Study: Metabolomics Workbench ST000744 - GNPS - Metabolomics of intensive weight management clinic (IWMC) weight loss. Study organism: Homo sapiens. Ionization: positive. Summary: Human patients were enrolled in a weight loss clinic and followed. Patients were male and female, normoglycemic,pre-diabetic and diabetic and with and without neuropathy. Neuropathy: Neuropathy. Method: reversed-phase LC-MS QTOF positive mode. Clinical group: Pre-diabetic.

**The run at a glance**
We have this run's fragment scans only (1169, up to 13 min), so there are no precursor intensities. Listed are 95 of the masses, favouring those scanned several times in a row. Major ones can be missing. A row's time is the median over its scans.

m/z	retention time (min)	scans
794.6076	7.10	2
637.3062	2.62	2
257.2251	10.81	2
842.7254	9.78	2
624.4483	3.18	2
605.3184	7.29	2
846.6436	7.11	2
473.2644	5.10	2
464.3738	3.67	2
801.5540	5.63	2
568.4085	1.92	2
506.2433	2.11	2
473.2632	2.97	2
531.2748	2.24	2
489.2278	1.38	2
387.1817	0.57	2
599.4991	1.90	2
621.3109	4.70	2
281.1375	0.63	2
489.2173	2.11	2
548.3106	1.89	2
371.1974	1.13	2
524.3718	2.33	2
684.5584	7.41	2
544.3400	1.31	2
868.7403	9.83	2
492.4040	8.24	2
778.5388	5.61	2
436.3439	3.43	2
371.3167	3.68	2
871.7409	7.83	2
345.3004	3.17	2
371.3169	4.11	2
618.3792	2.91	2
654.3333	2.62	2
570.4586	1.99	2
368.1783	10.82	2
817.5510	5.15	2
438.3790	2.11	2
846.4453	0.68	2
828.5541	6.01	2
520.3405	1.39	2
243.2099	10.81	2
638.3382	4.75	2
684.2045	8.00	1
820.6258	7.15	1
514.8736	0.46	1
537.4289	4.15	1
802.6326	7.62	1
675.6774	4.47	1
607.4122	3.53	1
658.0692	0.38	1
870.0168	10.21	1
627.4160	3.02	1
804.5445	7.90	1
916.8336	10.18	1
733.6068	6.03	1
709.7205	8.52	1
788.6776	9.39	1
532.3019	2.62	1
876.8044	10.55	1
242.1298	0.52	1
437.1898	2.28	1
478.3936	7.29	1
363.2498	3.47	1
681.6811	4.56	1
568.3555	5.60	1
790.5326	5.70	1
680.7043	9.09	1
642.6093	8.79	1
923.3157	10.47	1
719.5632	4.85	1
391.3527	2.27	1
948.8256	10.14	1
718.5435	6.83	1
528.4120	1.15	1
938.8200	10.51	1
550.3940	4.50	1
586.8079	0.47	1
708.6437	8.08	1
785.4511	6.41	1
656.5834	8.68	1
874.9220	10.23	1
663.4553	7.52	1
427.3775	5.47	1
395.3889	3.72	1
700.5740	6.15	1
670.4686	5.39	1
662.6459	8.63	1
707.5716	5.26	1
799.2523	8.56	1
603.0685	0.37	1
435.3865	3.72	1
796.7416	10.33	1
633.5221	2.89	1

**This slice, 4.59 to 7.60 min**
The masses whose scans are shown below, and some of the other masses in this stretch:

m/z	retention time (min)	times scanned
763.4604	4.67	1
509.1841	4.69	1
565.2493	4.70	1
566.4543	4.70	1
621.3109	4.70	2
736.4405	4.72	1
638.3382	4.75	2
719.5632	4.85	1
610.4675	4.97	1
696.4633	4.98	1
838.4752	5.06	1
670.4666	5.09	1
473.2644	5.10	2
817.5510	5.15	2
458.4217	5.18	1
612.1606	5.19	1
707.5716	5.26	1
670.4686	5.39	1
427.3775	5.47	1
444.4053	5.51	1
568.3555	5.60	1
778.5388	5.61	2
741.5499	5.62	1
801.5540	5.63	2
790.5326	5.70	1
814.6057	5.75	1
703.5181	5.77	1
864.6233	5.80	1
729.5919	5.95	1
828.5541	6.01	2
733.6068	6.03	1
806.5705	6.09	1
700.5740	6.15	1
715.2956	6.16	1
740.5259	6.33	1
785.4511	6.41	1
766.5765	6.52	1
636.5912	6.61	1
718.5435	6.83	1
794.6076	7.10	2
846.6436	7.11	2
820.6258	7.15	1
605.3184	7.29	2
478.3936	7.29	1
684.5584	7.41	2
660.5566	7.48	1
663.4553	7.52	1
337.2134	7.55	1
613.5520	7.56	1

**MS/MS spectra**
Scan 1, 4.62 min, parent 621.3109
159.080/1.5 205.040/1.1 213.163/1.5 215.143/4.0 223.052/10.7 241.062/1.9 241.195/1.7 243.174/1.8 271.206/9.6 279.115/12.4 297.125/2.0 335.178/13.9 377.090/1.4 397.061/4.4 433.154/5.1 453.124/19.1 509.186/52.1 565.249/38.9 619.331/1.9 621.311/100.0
Likely formula C33H50O7P2 ([M+H]+, ion C33H51O7P2+). (p = 0.95). Likely class: Benzene and substituted derivatives.
Peak formulas, by exact mass:
- 215.143 C15H19O+
- 223.052 C11H12O3P+
- 271.206 C19H27O+
- 397.061 C17H19O7P2+
- 433.154 C19H31O7P2+ (loss of C14H20)
- 453.124 C21H27O7P2+ (loss of C12H24)
- 509.186 C25H35O7P2+ (loss of C8H16)
- 565.249 C29H43O7P2+ (loss of C4H8)
- 621.311 precursor

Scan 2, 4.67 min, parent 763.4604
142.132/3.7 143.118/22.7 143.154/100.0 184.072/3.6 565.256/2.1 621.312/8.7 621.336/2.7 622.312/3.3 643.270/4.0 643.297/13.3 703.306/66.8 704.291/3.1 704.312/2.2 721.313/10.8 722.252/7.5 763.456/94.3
Low-mass fragments fit 143.154 C8H19N2+, 143.118 C7H15N2O+. No formula scored well. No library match.

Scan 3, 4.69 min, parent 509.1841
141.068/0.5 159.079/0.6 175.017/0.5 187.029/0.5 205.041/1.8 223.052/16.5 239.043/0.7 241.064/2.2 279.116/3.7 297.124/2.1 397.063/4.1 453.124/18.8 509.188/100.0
Likely metal adduct ion. (p = 0.66)

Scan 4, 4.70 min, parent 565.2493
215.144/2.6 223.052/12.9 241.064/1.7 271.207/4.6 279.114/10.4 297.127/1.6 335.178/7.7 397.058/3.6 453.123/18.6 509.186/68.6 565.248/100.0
Ion formula probably C29H43O7P2+. (p = 0.58).
Peak formulas, by exact mass:
- 223.052 C11H12O3P+
- 271.207 C19H27O+
- 397.058 C17H19O7P2+ (loss of C12H24)
- 453.123 C21H27O7P2+ (loss of C8H16)
- 509.186 C25H35O7P2+ (loss of C4H8)
- 565.248 precursor

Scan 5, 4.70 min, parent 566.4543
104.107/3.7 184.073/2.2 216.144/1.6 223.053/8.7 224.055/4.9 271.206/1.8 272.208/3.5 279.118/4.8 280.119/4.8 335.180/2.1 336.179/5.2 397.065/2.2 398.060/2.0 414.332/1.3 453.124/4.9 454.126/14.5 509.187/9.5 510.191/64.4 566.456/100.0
Ion formula probably C30H65NO6P+.

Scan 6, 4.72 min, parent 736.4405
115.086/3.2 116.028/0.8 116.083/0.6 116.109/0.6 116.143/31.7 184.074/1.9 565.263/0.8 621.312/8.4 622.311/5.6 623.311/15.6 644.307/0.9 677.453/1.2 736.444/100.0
Low-mass fragments fit 116.143 C7H18N+, 115.086 C5H11N2O+. No formula scored well. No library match.

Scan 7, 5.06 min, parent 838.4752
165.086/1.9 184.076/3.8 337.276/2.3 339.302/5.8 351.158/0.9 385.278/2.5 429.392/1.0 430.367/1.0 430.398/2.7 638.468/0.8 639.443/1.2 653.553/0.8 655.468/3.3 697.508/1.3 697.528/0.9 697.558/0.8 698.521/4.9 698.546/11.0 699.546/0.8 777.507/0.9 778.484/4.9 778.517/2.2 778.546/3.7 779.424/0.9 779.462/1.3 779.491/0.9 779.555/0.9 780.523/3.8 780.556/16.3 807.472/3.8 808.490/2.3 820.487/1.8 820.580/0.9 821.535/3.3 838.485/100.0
Ion formula probably C48H69KN3O7+. This ion alone may not settle the call.

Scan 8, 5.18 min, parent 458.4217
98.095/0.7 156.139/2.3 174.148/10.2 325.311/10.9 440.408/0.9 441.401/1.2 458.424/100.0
Likely formula C27H55NO4 ([M+H]+, ion C27H56NO4+). (p = 0.94). Likely class: Fatty Acyls.
Ranked candidates for C27H55NO4 [M+H]+:
- 10% CCCCCCCCCCCCCCCCCC(=O)OC(C)CN(CC(C)O)CC(C)O (in silico)
- 90% other
Peak formulas, by exact mass:
- 98.095 C6H12N+
- 156.139 C9H18NO+
- 174.148 C9H20NO2+
- 325.311 C21H41O2+ (loss of C6H15NO2)
- 440.408 C27H54NO3+ (loss of H2O)
- 458.424 precursor

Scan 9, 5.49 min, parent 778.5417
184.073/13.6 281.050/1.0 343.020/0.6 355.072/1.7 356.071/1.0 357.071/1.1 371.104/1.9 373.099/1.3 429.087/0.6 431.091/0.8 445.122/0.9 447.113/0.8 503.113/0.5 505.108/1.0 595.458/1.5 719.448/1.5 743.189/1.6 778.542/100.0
Lipid: PC 36:6 (C44H76NO8P, [M+H]+).
Peak formulas, by exact mass:
- 184.073 C5H15NO4P+
- 355.072 C19H16O5P+
- 778.542 precursor

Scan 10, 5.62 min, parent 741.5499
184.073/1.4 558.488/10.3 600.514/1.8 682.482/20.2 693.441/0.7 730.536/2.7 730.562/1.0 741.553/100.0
Likely formula C39H79N2O7P ([M+Na]+, ion C39H79N2NaO7P+). (p = 0.96). Likely class: Sphingolipids.
Peak formulas, by exact mass:
- 682.482 C36H70NNaO7P+ (loss of C3H9N)
- 741.553 precursor

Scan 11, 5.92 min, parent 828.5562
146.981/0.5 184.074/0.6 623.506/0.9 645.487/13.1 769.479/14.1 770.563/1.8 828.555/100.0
Likely formula C46H80NO8P ([M+Na]+, ion C46H80NNaO8P+). (p = 0.92). Likely class: Glycerophospholipids.
Peak formulas, by exact mass:
- 769.479 C43H71NaO8P+ (loss of C3H9N)
- 828.555 precursor

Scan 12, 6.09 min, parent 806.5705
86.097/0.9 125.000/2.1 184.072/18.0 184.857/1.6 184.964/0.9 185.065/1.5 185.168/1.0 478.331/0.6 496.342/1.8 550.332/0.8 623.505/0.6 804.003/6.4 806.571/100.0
Elutes with scan 11, and the two masses fit one molecule, C46H80NO8P, as [M+Na]+ there and [M+H]+ here. Fragments are those of a phosphatidylcholine. Mass fits PC 38:6, C46H80NO8P, as [M+H]+. Only the total of carbons and double bonds is known.
Peak formulas, by exact mass:
- 86.097 C5H12N+
- 125.000 C2H6O4P+
- 184.072 C5H15NO4P+
- 550.332 C30H49NO6P+
- 806.571 precursor

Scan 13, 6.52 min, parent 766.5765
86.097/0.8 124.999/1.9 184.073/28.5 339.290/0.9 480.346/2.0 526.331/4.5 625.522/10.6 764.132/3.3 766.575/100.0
Lipid: PC O-36:5 (C44H80NO7P, [M+H]+).
Peak formulas, by exact mass:
- 124.999 C2H6O4P+
- 184.073 C5H15NO4P+
- 480.346 C24H51NO6P+
- 526.331 C28H49NO6P+
- 625.522 C41H69O4+
- 766.575 precursor

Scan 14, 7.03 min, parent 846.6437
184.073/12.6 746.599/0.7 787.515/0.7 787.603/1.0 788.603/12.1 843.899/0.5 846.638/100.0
[M+H]+ of PC O-42:7, C50H88NO7P (rule-based lipid annotation). Only the total of carbons and double bonds is known.
Peak formulas, by exact mass:
- 184.073 C5H15NO4P+
- 787.603 C48H84O6P+ (loss of C2H5NO)
- 788.603 C48H85O6P+•
- 846.638 precursor

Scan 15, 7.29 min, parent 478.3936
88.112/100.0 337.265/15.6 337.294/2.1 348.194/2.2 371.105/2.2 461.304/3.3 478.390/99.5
Ion formula probably C29H52NO4+. A better scan would help confirm this. (p = 0.69).
Peak formulas, by exact mass:
- 88.112 C5H14N+
- 478.390 precursor

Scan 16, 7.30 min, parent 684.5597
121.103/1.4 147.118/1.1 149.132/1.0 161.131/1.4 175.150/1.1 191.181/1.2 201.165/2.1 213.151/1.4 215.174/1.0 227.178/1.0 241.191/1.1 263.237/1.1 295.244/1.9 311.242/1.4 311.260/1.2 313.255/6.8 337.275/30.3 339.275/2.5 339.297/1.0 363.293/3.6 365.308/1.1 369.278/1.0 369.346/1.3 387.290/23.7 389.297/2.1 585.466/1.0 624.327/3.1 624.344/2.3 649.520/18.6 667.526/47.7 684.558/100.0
diacylglycerol; DG 18:2_22:5; C43H70O5; [M+NH4]+. Chain lengths come from the fragments; sn-positions and double-bond positions are open.
Peak formulas, by exact mass:
- 337.275 C21H37O3+
- 387.290 C25H39O3+
- 649.520 C43H69O4+ (loss of H2O + NH3)
- 667.526 C43H71O5+ (loss of NH3)
- 684.558 precursor

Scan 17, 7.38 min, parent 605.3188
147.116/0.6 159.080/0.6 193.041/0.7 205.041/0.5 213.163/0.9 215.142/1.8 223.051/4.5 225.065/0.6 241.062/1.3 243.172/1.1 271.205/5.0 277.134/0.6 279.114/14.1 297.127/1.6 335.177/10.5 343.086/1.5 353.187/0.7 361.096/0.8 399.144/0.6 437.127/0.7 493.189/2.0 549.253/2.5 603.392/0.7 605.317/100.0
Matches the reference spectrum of Bis (2,4-di-tert-butylphenyl) pentaerythritol diphosphite. Formula C33H50O6P2, ion [M+H]+, structure CC(C)(C)c1ccc(OP2OCC3(CO2)COP(Oc2ccc(C(C)(C)C)cc2C(C)(C)C)OC3)c(C(C)(C)C)c1.
Peak formulas, by exact mass:
- 159.080 C11H11O+
- 213.163 C16H21+
- 215.142 C15H19O+
- 223.051 C11H12O3P+
- 271.205 C19H27O+
- 297.127 C22H17O+
- 335.177 C19H28O3P+
- 605.317 precursor

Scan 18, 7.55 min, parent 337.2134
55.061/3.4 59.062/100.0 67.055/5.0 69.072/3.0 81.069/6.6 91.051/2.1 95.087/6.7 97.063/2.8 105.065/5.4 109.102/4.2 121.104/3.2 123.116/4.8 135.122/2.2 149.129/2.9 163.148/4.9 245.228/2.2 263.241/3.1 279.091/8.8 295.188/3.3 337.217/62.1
Low-mass fragments fit 105.065 C3H9N2O2+, 81.069 C6H9+. No formula scored well. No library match.

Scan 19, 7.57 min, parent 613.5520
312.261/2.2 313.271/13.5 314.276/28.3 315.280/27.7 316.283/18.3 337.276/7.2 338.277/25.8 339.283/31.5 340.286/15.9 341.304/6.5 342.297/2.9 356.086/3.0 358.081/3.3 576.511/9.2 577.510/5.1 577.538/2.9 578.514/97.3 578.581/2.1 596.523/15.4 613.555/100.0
Ion formula probably C36H73N2O5+. (p = 0.59).
Peak formulas, by exact mass:
- 315.280 C21H35N2+
- 316.283 C18H38NO3+
- 340.286 C20H38NO3+
- 341.304 C21H41O3+
- 578.514 C36H68NO4+ (loss of H2O + NH3)
- 596.523 C36H70NO5+ (loss of NH3)
- 613.555 precursor

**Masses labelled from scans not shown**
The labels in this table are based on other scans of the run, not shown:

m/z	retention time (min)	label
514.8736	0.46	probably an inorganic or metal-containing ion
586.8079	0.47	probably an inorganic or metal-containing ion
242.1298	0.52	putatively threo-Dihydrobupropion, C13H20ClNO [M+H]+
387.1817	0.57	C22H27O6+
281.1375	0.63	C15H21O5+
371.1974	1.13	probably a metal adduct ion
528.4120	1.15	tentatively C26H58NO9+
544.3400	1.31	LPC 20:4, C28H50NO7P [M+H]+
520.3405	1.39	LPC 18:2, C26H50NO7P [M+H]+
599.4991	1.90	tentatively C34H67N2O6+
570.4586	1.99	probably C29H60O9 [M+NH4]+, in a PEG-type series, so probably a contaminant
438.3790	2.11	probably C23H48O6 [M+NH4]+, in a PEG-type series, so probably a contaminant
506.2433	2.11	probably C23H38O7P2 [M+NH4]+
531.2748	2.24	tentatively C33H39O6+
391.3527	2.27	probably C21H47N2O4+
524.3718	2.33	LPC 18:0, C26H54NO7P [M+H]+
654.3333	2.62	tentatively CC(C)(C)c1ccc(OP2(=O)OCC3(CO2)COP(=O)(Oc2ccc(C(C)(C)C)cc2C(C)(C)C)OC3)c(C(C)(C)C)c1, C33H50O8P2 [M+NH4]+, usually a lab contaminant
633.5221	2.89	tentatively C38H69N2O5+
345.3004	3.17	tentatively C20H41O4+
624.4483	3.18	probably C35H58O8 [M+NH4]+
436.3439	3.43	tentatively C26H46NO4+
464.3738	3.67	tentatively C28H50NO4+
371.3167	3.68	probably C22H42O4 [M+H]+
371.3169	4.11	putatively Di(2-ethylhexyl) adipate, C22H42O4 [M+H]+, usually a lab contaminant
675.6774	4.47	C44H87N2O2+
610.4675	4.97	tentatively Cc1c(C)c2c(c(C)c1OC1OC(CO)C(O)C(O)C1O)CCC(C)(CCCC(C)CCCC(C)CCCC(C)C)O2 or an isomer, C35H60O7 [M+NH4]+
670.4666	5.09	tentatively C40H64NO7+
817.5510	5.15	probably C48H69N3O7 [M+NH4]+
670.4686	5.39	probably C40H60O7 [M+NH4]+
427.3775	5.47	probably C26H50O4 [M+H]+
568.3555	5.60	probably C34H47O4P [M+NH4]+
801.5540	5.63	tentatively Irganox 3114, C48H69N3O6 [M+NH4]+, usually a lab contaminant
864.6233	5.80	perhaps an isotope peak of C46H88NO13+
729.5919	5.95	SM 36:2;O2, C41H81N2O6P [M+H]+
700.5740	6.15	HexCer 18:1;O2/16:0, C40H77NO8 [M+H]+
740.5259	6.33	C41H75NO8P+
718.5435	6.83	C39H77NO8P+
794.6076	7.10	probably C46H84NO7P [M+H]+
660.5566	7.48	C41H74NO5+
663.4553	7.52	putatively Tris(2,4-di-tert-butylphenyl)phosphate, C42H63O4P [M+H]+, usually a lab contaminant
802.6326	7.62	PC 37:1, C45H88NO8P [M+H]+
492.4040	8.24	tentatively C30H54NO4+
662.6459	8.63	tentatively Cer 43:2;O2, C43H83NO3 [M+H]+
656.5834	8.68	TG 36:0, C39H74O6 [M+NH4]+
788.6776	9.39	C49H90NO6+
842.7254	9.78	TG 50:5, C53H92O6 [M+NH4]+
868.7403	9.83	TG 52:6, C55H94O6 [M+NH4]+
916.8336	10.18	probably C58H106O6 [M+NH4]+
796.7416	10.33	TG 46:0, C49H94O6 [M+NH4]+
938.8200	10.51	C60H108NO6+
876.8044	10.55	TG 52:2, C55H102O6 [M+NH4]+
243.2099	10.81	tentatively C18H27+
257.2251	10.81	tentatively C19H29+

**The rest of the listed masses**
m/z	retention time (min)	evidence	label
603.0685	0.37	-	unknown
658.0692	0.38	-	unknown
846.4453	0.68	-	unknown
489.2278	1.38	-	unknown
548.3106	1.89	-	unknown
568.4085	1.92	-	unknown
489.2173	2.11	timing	probably [M+H]+ of the molecule that gives 506.2433 (C23H38O7P2)
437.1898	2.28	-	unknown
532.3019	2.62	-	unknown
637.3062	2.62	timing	probably [M+H]+ of the molecule that gives 654.3333 (C33H50O8P2), usually a lab contaminant
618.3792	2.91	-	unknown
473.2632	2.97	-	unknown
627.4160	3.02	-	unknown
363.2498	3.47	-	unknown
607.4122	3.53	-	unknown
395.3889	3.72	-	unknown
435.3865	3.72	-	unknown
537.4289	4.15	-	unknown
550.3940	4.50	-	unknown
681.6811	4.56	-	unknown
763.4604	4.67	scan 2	unknown
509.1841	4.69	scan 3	probably a metal adduct ion
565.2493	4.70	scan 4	tentatively C29H43O7P2+
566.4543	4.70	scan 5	tentatively C30H65NO6P+
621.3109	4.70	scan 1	probably C33H50O7P2 [M+H]+
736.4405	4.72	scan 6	unknown
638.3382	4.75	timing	probably [M+NH4]+ of the molecule that gives 621.3109 (C33H50O7P2)
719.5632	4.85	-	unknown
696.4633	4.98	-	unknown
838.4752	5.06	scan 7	tentatively C48H69KN3O7+
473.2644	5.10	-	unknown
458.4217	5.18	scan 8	probably C27H55NO4 [M+H]+
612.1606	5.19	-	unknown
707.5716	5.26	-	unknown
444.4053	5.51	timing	probably [M+NH4]+ of the molecule that gives 427.3775 (C26H50O4)
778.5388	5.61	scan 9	PC 36:6, C44H76NO8P [M+H]+
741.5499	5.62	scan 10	probably C39H79N2O7P [M+Na]+
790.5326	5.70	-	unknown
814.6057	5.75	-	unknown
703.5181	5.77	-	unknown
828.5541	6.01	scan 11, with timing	probably [M+Na]+ of the molecule that gives 806.5705 (PC 38:6)
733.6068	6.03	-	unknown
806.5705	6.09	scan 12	PC 38:6, C46H80NO8P [M+H]+
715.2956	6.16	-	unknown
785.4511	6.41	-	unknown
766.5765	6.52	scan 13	PC O-36:5, C44H80NO7P [M+H]+
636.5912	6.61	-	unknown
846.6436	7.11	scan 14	PC O-42:7, C50H88NO7P [M+H]+
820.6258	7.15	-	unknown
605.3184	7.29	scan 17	putatively Bis (2,4-di-tert-butylphenyl) pentaerythritol diphosphite, C33H50O6P2 [M+H]+, usually a lab contaminant
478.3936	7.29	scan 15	tentatively C29H52NO4+
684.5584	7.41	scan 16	DG 18:2_22:5, C43H70O5 [M+NH4]+
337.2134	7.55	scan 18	unknown
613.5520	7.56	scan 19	tentatively C36H73N2O5+
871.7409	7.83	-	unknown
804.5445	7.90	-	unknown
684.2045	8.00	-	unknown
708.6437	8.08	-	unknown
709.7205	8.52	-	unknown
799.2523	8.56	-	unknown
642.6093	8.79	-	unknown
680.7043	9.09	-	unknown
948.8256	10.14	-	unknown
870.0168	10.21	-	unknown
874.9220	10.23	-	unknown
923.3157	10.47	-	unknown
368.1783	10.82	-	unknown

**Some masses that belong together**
- At 2.11 min, 2 masses probably come from one molecule, C23H38O7P2: 506.2433 [M+NH4]+ and 489.2173 [M+H]+.
- At 2.62 min, 2 masses probably come from one molecule, tentatively CC(C)(C)c1ccc(OP2(=O)OCC3(CO2)COP(=O)(Oc2ccc(C(C)(C)C)cc2C(C)(C)C)OC3)c(C(C)(C)C)c1 (C33H50O8P2), usually a lab contaminant: 654.3333 [M+NH4]+ and 637.3062 [M+H]+.
- At 4.70 min, 2 masses probably come from one molecule, C33H50O7P2: 621.3109 [M+H]+ and 638.3382 [M+NH4]+.
- At 5.47 min, 2 masses probably come from one molecule, C26H50O4: 427.3775 [M+H]+ and 444.4053 [M+NH4]+.
- At 6.09 min, 2 masses probably come from one molecule, PC 38:6 (C46H80NO8P): 806.5705 [M+H]+ and 828.5541 [M+Na]+.